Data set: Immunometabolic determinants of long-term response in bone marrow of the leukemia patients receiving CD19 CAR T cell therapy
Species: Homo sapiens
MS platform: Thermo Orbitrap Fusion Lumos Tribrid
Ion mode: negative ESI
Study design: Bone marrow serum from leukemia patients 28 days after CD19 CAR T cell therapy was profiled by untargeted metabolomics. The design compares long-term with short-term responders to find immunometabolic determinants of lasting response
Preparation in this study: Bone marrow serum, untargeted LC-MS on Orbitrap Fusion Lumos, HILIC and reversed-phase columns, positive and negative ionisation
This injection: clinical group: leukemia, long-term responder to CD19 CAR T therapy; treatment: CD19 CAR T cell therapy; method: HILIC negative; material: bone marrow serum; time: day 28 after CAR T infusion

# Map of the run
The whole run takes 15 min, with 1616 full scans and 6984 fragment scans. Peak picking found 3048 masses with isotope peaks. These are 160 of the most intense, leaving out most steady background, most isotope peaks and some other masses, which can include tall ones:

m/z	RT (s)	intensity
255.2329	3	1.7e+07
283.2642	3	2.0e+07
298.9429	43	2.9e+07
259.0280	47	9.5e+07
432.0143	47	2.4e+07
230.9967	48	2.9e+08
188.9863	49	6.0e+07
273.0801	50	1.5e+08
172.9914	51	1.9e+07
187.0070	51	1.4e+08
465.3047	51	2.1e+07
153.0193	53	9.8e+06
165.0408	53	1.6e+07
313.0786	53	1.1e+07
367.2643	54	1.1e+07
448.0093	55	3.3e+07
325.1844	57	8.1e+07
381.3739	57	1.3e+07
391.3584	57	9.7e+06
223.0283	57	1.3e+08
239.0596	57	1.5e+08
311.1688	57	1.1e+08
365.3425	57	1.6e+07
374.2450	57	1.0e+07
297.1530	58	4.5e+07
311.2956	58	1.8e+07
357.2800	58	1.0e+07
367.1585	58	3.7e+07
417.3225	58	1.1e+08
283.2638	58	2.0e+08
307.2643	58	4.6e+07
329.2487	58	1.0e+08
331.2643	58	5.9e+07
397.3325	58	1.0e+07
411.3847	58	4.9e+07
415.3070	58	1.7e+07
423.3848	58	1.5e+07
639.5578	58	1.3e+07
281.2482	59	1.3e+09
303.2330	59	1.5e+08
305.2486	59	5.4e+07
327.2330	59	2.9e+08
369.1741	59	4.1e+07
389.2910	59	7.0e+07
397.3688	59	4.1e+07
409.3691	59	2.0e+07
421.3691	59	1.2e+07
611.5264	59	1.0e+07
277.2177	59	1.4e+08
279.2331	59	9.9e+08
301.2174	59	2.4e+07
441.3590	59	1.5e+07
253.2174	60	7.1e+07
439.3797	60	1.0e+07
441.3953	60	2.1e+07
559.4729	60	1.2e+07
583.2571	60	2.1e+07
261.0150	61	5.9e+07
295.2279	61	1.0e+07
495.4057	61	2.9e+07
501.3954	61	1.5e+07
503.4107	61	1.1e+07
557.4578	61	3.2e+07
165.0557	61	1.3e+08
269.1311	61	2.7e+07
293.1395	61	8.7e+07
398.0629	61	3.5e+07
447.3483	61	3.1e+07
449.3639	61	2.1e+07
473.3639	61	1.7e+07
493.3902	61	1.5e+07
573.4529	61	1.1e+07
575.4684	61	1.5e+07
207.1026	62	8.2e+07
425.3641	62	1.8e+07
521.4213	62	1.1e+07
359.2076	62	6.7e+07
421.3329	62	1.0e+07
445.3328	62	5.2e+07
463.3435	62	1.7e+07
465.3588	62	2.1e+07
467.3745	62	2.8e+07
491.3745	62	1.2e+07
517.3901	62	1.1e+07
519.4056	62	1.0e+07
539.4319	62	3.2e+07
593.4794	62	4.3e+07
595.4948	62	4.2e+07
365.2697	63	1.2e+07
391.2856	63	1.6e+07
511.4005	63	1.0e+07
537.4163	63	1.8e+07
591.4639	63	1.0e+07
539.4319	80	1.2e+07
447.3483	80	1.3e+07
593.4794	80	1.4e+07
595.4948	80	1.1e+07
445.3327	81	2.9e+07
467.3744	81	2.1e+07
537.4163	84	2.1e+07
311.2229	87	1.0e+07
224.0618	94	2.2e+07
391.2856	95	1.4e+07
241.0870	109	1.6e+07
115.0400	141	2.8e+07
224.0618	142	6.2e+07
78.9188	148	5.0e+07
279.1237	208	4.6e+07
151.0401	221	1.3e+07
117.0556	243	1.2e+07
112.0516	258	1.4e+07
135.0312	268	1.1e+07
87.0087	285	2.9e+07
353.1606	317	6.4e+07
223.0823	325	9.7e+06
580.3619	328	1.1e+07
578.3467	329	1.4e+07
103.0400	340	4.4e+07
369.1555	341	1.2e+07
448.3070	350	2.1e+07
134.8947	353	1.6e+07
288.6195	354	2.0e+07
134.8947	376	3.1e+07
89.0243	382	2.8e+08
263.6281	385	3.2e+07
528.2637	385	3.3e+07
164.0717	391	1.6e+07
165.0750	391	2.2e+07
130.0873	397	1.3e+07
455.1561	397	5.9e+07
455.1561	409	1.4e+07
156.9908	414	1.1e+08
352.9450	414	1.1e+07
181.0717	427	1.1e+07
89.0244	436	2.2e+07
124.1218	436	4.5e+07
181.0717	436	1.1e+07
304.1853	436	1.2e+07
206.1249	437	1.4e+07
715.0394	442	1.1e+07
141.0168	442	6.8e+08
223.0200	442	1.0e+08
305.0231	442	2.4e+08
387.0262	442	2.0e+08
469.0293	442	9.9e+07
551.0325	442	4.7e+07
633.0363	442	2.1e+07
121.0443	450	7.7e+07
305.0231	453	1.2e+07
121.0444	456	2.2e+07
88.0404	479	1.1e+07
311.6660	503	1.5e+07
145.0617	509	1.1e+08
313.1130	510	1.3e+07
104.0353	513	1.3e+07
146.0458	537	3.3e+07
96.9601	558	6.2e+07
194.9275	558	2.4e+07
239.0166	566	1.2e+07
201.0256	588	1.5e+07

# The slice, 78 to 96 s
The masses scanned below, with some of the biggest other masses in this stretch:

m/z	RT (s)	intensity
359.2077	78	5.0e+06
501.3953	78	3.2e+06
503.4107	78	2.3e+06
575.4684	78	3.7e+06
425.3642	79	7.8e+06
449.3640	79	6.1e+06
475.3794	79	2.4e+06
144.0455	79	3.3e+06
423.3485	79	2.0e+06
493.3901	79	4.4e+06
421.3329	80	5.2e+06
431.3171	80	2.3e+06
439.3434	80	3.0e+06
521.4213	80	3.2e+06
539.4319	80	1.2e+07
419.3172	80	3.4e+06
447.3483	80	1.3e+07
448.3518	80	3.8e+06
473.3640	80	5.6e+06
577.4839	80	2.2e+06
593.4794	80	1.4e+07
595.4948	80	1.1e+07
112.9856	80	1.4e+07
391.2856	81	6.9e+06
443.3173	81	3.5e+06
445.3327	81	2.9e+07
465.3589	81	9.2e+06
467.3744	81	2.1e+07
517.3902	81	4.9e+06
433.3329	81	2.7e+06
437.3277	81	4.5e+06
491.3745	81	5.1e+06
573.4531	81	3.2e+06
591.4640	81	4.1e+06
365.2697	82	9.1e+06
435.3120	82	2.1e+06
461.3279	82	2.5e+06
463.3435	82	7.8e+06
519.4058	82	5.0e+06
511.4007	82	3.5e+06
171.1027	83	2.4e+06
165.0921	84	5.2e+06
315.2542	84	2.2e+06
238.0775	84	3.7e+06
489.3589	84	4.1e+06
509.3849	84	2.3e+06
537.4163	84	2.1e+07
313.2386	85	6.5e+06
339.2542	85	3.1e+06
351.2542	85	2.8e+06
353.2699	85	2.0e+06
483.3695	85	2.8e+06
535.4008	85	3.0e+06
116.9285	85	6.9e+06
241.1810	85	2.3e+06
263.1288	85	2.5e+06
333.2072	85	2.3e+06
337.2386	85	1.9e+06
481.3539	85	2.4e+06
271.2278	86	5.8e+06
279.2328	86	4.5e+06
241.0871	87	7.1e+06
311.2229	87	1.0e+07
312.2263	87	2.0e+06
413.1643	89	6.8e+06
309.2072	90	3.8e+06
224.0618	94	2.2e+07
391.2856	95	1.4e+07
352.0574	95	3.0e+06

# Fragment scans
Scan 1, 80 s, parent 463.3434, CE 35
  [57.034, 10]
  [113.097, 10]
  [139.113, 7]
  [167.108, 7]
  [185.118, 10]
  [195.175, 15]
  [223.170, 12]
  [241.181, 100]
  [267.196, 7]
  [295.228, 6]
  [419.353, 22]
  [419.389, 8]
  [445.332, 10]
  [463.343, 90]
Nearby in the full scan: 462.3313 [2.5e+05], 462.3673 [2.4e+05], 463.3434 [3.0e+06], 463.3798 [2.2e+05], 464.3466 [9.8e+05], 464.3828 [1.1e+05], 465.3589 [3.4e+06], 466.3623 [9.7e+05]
Best ion formula, uncertain: C28H47O5-.

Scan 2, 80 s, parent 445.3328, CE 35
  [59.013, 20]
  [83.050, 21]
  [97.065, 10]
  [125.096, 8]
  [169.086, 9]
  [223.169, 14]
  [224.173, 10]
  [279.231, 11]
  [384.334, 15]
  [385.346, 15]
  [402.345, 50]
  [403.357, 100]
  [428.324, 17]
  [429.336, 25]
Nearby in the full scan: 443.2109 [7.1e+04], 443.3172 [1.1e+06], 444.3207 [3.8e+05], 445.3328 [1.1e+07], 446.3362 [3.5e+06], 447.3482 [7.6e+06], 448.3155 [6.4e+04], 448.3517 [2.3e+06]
Best ion formula, uncertain: C28H45O4-. This ion alone may not settle the call. Much of the strong signal is not assigned to this ion.

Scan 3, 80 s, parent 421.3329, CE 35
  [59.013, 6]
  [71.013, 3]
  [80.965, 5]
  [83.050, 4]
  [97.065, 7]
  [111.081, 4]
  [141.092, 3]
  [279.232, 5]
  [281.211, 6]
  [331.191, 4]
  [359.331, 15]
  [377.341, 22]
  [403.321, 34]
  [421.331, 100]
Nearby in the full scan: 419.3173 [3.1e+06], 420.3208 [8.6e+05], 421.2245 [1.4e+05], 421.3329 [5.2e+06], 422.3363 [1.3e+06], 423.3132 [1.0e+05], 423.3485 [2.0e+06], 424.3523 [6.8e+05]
The ion is C26H45O4-. Confidence 0.98.
Assigned peaks:
- 421.331 = C26H45O4- (precursor)
- 403.321 = C26H43O3- (loss of H2O)
- 377.341 = C25H45O2- (loss of CO2)
- 359.331 = C25H43O- (loss of CH2O3)
- 281.211 = C17H29O3- (loss of C9H16O)
- 279.232 = C18H31O2- (loss of C8H14O2)
- 141.092 = C8H13O2-
- 111.081 = C7H11O-
- 97.065 = C6H9O-
- 83.050 = C5H7O-
- 71.013 = C3H3O2-
- 59.013 = C2H3O2-

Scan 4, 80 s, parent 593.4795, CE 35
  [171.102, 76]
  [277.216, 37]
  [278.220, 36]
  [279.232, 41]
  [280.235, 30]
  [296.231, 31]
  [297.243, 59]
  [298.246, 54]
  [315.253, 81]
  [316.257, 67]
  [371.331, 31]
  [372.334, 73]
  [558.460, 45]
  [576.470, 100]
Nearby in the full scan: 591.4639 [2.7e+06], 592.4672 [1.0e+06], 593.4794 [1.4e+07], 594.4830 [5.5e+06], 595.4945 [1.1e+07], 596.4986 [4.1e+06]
The ion is C36H65O6-. This scan alone may not settle the call.

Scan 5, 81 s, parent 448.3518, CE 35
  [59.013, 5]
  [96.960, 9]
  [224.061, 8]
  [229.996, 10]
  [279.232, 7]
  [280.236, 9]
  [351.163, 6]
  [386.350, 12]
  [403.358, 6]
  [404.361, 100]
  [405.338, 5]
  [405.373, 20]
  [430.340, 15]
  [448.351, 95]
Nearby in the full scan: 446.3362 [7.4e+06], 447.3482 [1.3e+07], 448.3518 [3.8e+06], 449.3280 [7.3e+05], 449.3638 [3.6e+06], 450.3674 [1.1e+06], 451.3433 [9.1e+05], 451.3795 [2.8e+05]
The ion is C28H47O4-. What was isolated is the M+1 isotope of that ion.

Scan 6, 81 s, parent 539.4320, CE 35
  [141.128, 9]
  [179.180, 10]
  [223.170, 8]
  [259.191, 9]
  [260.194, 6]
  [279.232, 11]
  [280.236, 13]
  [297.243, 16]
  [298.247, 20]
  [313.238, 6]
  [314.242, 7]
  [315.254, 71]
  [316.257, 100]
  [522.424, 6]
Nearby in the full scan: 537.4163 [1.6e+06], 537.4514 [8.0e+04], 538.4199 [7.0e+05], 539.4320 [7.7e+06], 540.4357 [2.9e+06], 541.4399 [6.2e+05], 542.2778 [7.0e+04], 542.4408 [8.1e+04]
Ion C32H59O6-, likely [M-H]- of C32H60O6; structure open. Much of the strong signal is not assigned to this ion.

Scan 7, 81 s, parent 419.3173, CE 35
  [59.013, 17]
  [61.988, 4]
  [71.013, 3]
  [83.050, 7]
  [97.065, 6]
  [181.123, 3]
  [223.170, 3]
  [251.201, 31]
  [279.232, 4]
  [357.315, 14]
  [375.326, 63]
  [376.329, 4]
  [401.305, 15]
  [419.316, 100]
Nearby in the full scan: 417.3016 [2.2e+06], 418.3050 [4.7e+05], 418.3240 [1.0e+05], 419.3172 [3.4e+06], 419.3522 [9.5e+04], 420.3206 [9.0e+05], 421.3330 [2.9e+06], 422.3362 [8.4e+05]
The ion is C26H43O4-. Confidence 0.96.
Assigned peaks:
- 419.316 = C26H43O4- (precursor)
- 401.305 = C26H41O3- (loss of H2O)
- 375.326 = C25H43O2- (loss of CO2)
- 357.315 = C25H41O- (loss of CH2O3)
- 279.232 = C18H31O2- (loss of C8H12O2)
- 251.201 = C16H27O2- (loss of C10H16O2)
- 223.170 = C14H23O2- (loss of C12H20O2)
- 181.123 = C11H17O2-
- 97.065 = C6H9O-
- 83.050 = C5H7O-
- 71.013 = C3H3O2-
- 59.013 = C2H3O2-

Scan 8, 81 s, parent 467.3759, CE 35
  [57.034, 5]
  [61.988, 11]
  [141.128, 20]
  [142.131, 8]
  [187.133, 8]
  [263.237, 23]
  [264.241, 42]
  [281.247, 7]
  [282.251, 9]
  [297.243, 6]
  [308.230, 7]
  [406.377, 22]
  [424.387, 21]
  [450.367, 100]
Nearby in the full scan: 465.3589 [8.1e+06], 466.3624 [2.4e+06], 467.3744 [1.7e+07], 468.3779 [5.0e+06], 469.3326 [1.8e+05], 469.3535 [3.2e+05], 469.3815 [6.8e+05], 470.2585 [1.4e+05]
The ion is C28H51O5-. This scan alone may not settle the call. Much of the strong signal is not assigned to this ion.

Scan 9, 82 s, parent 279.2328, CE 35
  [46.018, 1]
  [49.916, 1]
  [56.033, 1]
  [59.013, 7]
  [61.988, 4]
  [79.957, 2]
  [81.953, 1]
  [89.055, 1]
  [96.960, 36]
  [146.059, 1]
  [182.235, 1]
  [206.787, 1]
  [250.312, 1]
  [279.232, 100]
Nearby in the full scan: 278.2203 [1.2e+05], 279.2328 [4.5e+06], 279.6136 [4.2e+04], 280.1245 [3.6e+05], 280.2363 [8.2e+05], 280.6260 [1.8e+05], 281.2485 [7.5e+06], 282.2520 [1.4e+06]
The ion is C18H31O2-.

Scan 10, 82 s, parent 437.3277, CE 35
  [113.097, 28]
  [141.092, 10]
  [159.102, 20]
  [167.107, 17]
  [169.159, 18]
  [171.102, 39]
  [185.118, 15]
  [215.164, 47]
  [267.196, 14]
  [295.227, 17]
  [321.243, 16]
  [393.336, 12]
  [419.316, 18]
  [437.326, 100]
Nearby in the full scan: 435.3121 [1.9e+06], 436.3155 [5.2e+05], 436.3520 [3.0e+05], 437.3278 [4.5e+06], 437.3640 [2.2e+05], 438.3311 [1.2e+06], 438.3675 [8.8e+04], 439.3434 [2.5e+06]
Ion C26H45O5-, likely [M-H]- of C26H46O5; structure open. Confidence 0.82.
Assigned peaks:
- 437.326 = C26H45O5- (precursor)
- 419.316 = C26H43O4- (loss of H2O)
- 393.336 = C25H45O3- (loss of CO2)
- 321.243 = C20H33O3- (loss of C6H12O2)
- 295.227 = C18H31O3- (loss of C8H14O2)
- 267.196 = C16H27O3- (loss of C10H18O2)
- 215.164 = C12H23O3-
- 185.118 = C10H17O3-
- 171.102 = C9H15O3-
- 169.159 = C11H21O-
- 167.107 = C10H15O2-
- 159.102 = C8H15O3-
- 141.092 = C8H13O2-
- 113.097 = C7H13O-

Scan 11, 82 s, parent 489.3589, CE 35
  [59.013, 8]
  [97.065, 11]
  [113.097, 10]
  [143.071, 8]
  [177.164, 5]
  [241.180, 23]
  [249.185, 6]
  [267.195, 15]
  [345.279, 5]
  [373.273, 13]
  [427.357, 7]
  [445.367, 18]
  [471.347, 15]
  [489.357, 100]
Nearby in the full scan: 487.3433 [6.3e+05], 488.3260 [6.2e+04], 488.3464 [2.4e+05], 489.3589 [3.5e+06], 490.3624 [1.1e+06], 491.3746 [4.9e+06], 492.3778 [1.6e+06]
The ion is C30H49O5-. Confidence 0.98.
Assigned peaks:
- 489.357 = C30H49O5- (precursor)
- 471.347 = C30H47O4- (loss of H2O)
- 445.367 = C29H49O3- (loss of CO2)
- 427.357 = C29H47O2- (loss of CH2O3)
- 373.273 = C24H37O3- (loss of C6H12O2)
- 345.279 = C23H37O2- (loss of C7H12O3)
- 267.195 = C16H27O3-
- 249.185 = C16H25O2-
- 241.180 = C14H25O3-
- 177.164 = C13H21-
- 143.071 = C7H11O3-
- 113.097 = C7H13O-
- 97.065 = C6H9O-
- 59.013 = C2H3O2-

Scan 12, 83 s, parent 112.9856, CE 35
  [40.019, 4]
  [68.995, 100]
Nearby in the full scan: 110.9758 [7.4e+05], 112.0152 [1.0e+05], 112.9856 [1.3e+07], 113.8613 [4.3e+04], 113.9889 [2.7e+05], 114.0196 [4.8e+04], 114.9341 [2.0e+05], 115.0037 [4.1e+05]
[M-H]- of C2HF3O2; a weak lead is Trifluoroacetic acid, O=C(O)C(F)(F)F or something close to it. Confidence 0.52.
Assigned peaks:
- 68.995 = CF3- (loss of CO2)
Possible structures for C2HF3O2 [M-H]- (probability):
- 0.49 Trifluoroacetic acid, O=C(O)C(F)(F)F
- 0.51 other

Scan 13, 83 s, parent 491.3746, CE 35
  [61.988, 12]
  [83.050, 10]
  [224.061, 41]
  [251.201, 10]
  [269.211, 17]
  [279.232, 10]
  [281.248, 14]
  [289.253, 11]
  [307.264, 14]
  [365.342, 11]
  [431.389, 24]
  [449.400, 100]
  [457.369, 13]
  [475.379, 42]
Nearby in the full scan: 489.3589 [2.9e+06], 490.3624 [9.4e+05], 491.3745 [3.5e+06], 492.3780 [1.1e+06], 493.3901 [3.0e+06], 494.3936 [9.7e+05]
Best ion formula, uncertain: C30H51O5-. This ion alone may not settle the call.

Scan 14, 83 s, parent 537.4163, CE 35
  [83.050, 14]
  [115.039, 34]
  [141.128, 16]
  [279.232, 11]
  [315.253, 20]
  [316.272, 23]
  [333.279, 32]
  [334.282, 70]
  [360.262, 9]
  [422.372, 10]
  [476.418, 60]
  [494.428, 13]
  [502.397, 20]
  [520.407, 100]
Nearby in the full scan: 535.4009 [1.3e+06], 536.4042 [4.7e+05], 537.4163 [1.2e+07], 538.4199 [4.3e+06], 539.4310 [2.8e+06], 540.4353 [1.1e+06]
The ion is C32H57O6-. This scan alone may not settle the call. Much of the strong signal is not assigned to this ion.

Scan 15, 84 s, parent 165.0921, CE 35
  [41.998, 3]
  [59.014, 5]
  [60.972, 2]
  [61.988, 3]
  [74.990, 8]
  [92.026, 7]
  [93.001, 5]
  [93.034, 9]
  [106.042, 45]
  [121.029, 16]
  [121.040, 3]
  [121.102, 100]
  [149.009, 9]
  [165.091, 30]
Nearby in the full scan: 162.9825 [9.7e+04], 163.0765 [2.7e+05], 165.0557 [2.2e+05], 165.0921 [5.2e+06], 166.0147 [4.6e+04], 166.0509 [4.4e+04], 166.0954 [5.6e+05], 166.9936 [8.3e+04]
Ion C10H13O2-, likely [M-H]- of C10H14O2; structure open. Confidence 0.98.
Assigned peaks:
- 165.091 = C10H13O2- (precursor)
- 121.102 = C9H13- (loss of CO2)
- 121.029 = C7H5O2- (loss of C3H8)
- 106.042 = C7H6O-•
- 93.034 = C6H5O- (loss of C4H8O)
- 59.014 = C2H3O2- (loss of C8H10)

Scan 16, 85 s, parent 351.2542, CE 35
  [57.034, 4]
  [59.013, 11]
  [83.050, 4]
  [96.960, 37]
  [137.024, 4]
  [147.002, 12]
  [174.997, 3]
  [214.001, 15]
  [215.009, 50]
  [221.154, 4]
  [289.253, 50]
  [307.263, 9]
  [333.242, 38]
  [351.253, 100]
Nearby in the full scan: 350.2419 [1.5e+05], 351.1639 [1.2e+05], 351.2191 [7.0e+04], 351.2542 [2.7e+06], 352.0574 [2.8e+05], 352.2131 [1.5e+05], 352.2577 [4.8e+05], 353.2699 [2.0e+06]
Ion C21H35O4-, likely [M-H]- of C21H36O4; structure open.

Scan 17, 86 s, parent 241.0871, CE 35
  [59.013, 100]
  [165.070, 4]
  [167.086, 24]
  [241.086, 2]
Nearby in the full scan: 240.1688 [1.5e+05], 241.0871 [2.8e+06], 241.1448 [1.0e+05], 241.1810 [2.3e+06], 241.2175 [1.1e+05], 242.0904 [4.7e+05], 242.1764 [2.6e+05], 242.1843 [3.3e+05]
Likely 2-benzhydryloxyacetic acid, O=C(O)COC(c1ccccc1)c1ccccc1 (C15H14O3, [M-H]-). Confidence 0.78.
Assigned peaks:
- 241.086 = C15H13O3- (precursor)
- 167.086 = C13H11- (piece *C(c1ccccc1)c1ccccc1)
- 59.013 = C2H3O2- acetate or sugar cross-ring ion
Possible structures for C15H14O3 [M-H]- (probability):
- 0.78 2-benzhydryloxyacetic acid, O=C(O)COC(c1ccccc1)c1ccccc1
- 0.22 other

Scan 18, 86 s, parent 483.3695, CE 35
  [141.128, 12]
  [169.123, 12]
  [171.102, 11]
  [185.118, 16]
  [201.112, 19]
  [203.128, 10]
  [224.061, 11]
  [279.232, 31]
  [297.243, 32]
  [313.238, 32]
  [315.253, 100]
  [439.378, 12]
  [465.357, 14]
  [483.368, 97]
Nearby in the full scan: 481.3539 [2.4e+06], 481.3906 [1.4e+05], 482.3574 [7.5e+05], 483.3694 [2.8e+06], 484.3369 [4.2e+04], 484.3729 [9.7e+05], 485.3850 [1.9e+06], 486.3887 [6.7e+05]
Ion C28H51O6-, likely [M-H]- of C28H52O6; structure open. Confidence 0.98.
Assigned peaks:
- 483.368 = C28H51O6- (precursor)
- 465.357 = C28H49O5- (loss of H2O)
- 439.378 = C27H51O4- (loss of CO2)
- 315.253 = C18H35O4- (loss of C10H16O2)
- 313.238 = C18H33O4- (loss of C10H18O2)
- 297.243 = C18H33O3- (loss of C10H18O3)
- 279.232 = C18H31O2-
- 203.128 = C10H19O4-
- 201.112 = C10H17O4-
- 185.118 = C10H17O3-
- 171.102 = C9H15O3-
- 169.123 = C10H17O2-
- 141.128 = C9H17O-

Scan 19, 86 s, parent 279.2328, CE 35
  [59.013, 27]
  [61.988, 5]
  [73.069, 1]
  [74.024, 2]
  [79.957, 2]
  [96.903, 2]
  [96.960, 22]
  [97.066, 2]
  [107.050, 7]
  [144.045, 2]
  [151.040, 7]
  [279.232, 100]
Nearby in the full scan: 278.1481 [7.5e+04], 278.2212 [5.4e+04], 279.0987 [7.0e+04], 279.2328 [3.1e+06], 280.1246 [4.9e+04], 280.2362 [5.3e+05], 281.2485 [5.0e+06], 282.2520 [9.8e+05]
The ion is C18H31O2-. Possibly formed in the source.

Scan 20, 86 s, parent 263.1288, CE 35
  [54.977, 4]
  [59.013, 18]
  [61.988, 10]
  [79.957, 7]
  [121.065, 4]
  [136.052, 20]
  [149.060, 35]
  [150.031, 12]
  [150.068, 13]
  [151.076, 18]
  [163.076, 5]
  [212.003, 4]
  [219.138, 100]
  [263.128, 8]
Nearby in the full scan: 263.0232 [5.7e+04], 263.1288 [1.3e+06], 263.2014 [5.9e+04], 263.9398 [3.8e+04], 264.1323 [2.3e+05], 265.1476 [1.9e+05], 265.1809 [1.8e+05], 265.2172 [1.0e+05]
The ion is C15H19O4-. Confidence 1.00.
Assigned peaks:
- 263.128 = C15H19O4- (precursor)
- 219.138 = C14H19O2- (loss of CO2)
- 163.076 = C10H11O2- (loss of C5H8O2)
- 151.076 = C9H11O2- (loss of C6H8O2)
- 150.068 = C9H10O2-•
- 150.031 = C8H6O3-•
- 149.060 = C9H9O2- (loss of C6H10O2)
- 136.052 = C8H8O2-•
- 121.065 = C8H9O- (loss of C7H10O3)
- 59.013 = C2H3O2-

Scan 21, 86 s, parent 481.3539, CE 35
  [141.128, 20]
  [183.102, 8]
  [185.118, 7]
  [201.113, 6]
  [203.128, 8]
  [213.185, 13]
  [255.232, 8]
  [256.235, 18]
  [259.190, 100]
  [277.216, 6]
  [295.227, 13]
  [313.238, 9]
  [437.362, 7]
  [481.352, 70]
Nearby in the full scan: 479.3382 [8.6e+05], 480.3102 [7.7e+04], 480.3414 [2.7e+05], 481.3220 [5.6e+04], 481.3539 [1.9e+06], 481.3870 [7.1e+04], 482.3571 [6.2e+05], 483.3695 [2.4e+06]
Ion C28H49O6-, likely [M-H]- of C28H50O6; structure open. Confidence 0.71.
Assigned peaks:
- 481.352 = C28H49O6- (precursor)
- 437.362 = C27H49O4- (loss of CO2)
- 313.238 = C18H33O4- (loss of C10H16O2)
- 295.227 = C18H31O3- (loss of C10H18O3)
- 277.216 = C18H29O2-
- 259.190 = C14H27O4-
- 255.232 = C16H31O2-
- 213.185 = C13H25O2-
- 203.128 = C10H19O4-
- 201.113 = C10H17O4-
- 185.118 = C10H17O3-
- 183.102 = C10H15O3-
- 141.128 = C9H17O-

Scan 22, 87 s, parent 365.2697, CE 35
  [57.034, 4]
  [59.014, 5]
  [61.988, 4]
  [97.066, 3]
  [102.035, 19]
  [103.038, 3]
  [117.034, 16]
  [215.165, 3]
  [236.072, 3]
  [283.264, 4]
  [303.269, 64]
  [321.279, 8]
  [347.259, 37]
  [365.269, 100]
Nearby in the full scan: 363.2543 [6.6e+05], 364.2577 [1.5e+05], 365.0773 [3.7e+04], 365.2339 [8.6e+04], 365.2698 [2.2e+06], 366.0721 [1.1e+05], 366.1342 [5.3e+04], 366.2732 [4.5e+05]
The ion is C22H37O4-.

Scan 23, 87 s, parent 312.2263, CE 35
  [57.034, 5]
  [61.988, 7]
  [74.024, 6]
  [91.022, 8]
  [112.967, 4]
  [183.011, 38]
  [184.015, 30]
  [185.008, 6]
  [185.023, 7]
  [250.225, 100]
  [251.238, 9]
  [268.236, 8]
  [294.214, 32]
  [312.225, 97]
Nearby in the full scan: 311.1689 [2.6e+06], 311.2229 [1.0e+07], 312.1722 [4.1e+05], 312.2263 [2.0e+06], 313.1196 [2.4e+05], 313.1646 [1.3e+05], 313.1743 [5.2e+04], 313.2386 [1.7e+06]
The ion is C18H31O4-. What was isolated is the M+1 isotope of that ion.

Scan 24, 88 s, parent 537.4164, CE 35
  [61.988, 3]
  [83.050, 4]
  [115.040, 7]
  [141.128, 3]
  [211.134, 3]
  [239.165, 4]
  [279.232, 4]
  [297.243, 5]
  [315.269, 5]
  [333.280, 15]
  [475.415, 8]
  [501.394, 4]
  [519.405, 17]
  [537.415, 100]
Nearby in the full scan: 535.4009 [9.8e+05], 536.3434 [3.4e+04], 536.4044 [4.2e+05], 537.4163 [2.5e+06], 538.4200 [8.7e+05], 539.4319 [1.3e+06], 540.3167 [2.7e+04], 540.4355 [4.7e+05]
The ion is C32H57O6-.

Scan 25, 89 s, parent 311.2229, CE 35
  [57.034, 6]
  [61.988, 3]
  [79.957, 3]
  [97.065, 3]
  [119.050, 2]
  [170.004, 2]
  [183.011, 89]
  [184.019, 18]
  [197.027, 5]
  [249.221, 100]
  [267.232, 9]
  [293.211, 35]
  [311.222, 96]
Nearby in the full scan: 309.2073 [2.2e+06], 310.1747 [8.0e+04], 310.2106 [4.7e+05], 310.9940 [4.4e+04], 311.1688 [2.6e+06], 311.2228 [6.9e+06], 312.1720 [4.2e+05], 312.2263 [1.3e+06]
A weak lead: FA 18:2;O2, C18H32O4, [M-H]-. Confidence 0.67.
Assigned peaks:
- 311.222 = C18H31O4- (precursor)
- 293.211 = C18H29O3- (loss of H2O)
- 267.232 = C17H31O2- (loss of CO2)
- 249.221 = C17H29O- (loss of CH2O3)
- 57.034 = C3H5O-

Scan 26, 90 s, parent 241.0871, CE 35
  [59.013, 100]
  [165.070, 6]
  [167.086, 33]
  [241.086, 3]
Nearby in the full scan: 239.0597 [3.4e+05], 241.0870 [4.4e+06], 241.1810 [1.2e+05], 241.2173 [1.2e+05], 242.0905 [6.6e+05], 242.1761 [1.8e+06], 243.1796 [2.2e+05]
Likely 2-benzhydryloxyacetic acid, O=C(O)COC(c1ccccc1)c1ccccc1 (C15H14O3, [M-H]-). Confidence 0.78. Class: Benzene and substituted derivatives.
Assigned peaks:
- 241.086 = C15H13O3- (precursor)
- 167.086 = C13H11- (piece *C(c1ccccc1)c1ccccc1)
- 165.070 = C13H9- (piece *C(c1ccccc1)c1ccccc1)
- 59.013 = C2H3O2- acetate or sugar cross-ring ion
Possible structures for C15H14O3 [M-H]- (probability):
- 0.78 2-benzhydryloxyacetic acid, O=C(O)COC(c1ccccc1)c1ccccc1
- 0.22 other

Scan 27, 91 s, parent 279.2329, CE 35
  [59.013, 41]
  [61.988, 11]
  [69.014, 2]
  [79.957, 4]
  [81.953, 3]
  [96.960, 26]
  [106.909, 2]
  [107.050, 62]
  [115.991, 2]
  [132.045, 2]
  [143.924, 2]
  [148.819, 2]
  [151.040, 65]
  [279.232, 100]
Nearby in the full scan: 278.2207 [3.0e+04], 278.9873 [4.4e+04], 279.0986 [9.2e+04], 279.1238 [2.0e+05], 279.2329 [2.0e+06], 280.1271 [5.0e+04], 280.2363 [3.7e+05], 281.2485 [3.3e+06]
The ion is C18H31O2-. Confidence 0.99. Class: Fatty Acyls.
Assigned peaks:
- 279.232 = C18H31O2- (precursor)
- 107.050 = C7H7O- (loss of C11H24O)
- 59.013 = C2H3O2-

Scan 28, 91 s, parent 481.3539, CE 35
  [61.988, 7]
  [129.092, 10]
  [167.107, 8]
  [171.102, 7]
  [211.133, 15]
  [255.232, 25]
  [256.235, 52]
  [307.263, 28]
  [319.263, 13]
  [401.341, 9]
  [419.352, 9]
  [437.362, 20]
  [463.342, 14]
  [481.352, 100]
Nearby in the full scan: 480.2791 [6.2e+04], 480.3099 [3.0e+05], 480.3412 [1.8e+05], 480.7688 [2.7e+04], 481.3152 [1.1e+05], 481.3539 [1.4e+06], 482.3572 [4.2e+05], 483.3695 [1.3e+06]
The ion is C28H49O6-. Confidence 0.93.
Assigned peaks:
- 481.352 = C28H49O6- (precursor)
- 463.342 = C28H47O5- (loss of H2O)
- 437.362 = C27H49O4- (loss of CO2)
- 419.352 = C27H47O3- (loss of CH2O3)
- 401.341 = C27H45O2- (loss of CH4O4)
- 319.263 = C21H35O2- (loss of C7H14O4)
- 307.263 = C20H35O2- (loss of C8H14O4)
- 255.232 = C16H31O2-
- 211.133 = C12H19O3-
- 171.102 = C9H15O3-
- 167.107 = C10H15O2-
- 129.092 = C7H13O2-

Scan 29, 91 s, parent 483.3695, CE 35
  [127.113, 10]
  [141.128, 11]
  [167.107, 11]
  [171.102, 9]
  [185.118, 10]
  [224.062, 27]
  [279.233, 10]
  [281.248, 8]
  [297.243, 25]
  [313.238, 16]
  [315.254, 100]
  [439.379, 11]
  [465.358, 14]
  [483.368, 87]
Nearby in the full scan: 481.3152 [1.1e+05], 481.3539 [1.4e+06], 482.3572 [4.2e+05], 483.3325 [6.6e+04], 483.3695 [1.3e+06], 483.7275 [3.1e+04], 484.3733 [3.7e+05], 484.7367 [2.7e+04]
Ion C28H51O6-, likely [M-H]- of C28H52O6; structure open.

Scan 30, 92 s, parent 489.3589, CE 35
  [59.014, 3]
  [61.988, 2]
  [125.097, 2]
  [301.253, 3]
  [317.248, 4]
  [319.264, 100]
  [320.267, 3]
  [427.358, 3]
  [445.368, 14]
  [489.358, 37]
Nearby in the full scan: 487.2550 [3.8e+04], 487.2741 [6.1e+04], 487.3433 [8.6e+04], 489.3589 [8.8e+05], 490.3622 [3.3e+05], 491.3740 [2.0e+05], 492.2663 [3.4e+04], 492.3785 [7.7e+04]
Ion C30H49O5-, likely [M-H]- of C30H50O5; structure open.

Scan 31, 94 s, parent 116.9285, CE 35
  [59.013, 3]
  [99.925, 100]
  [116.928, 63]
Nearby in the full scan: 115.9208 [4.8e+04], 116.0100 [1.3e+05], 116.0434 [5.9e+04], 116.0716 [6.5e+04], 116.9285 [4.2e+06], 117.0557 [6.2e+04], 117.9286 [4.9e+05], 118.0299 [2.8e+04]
Likely inorganic or metal-containing ion. This scan alone may not settle the call. Confidence 0.78.

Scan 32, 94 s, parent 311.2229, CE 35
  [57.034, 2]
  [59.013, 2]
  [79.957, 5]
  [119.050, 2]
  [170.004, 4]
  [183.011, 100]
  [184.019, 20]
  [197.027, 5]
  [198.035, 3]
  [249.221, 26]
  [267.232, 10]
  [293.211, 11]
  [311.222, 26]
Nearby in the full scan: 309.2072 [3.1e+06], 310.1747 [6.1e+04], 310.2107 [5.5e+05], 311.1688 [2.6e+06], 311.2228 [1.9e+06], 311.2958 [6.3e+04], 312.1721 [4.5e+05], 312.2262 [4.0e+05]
The ion is C18H31O4-. The spectrum may be mixed.

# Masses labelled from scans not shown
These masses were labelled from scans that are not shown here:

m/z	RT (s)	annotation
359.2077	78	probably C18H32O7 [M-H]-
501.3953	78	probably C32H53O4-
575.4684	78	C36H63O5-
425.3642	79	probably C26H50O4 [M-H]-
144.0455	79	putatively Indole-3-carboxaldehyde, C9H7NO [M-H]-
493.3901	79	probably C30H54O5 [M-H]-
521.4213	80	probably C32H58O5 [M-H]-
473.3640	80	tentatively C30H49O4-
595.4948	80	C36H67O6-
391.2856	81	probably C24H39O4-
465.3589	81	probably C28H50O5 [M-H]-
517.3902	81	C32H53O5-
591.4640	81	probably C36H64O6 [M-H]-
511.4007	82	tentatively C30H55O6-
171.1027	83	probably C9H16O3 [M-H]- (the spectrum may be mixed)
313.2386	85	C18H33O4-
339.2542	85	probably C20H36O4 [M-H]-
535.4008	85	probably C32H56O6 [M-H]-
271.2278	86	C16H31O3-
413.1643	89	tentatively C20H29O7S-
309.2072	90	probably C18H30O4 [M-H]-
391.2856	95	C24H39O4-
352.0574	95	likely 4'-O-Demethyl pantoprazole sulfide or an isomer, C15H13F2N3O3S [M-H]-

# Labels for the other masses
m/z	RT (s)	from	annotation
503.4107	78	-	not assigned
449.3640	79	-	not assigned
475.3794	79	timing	probably [M-H-H2O]- of the molecule that gives 493.3901 (C30H54O5)
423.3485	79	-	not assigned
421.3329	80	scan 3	C26H45O4-
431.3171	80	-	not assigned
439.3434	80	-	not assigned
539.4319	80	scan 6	probably C32H60O6 [M-H]- (the spectrum may be mixed)
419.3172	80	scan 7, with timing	probably [M-H-H2O]- of the molecule that gives 437.3277 (C26H46O5)
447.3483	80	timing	probably [M-H-H2O]- of the molecule that gives 465.3589 (C28H50O5)
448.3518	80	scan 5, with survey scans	probably an isotope peak of 447.3483
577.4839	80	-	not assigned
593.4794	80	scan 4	probably C36H65O6-
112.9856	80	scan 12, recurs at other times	tentatively Trifluoroacetic acid or an isomer, C2HF3O2 [M-H]-, usually a lab contaminant (perhaps background, or a peak's tail)
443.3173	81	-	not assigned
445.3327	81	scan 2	tentatively C28H45O4- (the spectrum may be mixed)
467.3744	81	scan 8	probably C28H51O5- (the spectrum may be mixed)
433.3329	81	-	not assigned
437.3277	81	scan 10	probably C26H46O5 [M-H]-
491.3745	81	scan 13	tentatively C30H51O5-
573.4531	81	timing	probably [M-H-H2O]- of the molecule that gives 591.4640 (C36H64O6)
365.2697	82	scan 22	probably C22H37O4-
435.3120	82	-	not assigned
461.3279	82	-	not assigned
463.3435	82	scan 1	tentatively C28H47O5-
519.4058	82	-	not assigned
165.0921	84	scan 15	probably C10H14O2 [M-H]-
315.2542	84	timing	probably an in-source fragment of the molecule that gives 483.3695 (C28H52O6)
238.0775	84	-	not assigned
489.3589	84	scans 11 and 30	probably C30H50O5 [M-H]-
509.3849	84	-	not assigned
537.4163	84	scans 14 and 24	probably C32H57O6- (the spectrum may be mixed)
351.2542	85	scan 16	probably C21H36O4 [M-H]-
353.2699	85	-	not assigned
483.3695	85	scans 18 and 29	probably C28H52O6 [M-H]-
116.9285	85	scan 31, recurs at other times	probably an inorganic or metal-containing ion (perhaps background, or a peak's tail)
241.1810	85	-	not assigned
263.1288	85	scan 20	C15H19O4-
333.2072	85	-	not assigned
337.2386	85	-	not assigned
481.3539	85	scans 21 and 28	probably C28H50O6 [M-H]-
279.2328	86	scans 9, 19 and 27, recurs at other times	probably C18H31O2- (perhaps background, or a peak's tail)
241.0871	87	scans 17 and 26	likely 2-benzhydryloxyacetic acid, C15H14O3 [M-H]-
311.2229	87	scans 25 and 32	tentatively FA 18:2;O2, C18H32O4 [M-H]-
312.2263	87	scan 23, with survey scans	probably an isotope peak of 311.2229
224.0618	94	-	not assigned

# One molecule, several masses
- At 79 s, 2 masses probably come from one molecule, C30H54O5: 493.3901 [M-H]- and 475.3794 [M-H-H2O]-.
- At 81 s, 2 masses probably come from one molecule, C28H50O5: 465.3589 [M-H]- and 447.3483 [M-H-H2O]-.
- At 81 s, 2 masses probably come from one molecule, C26H46O5: 437.3277 [M-H]- and 419.3172 [M-H-H2O]-.
- At 81 s, 2 masses probably come from one molecule, C36H64O6: 591.4640 [M-H]- and 573.4531 [M-H-H2O]-.
- At 85 s, 2 masses probably come from one molecule, C28H52O6: 483.3695 [M-H]- and 315.2542 fragment.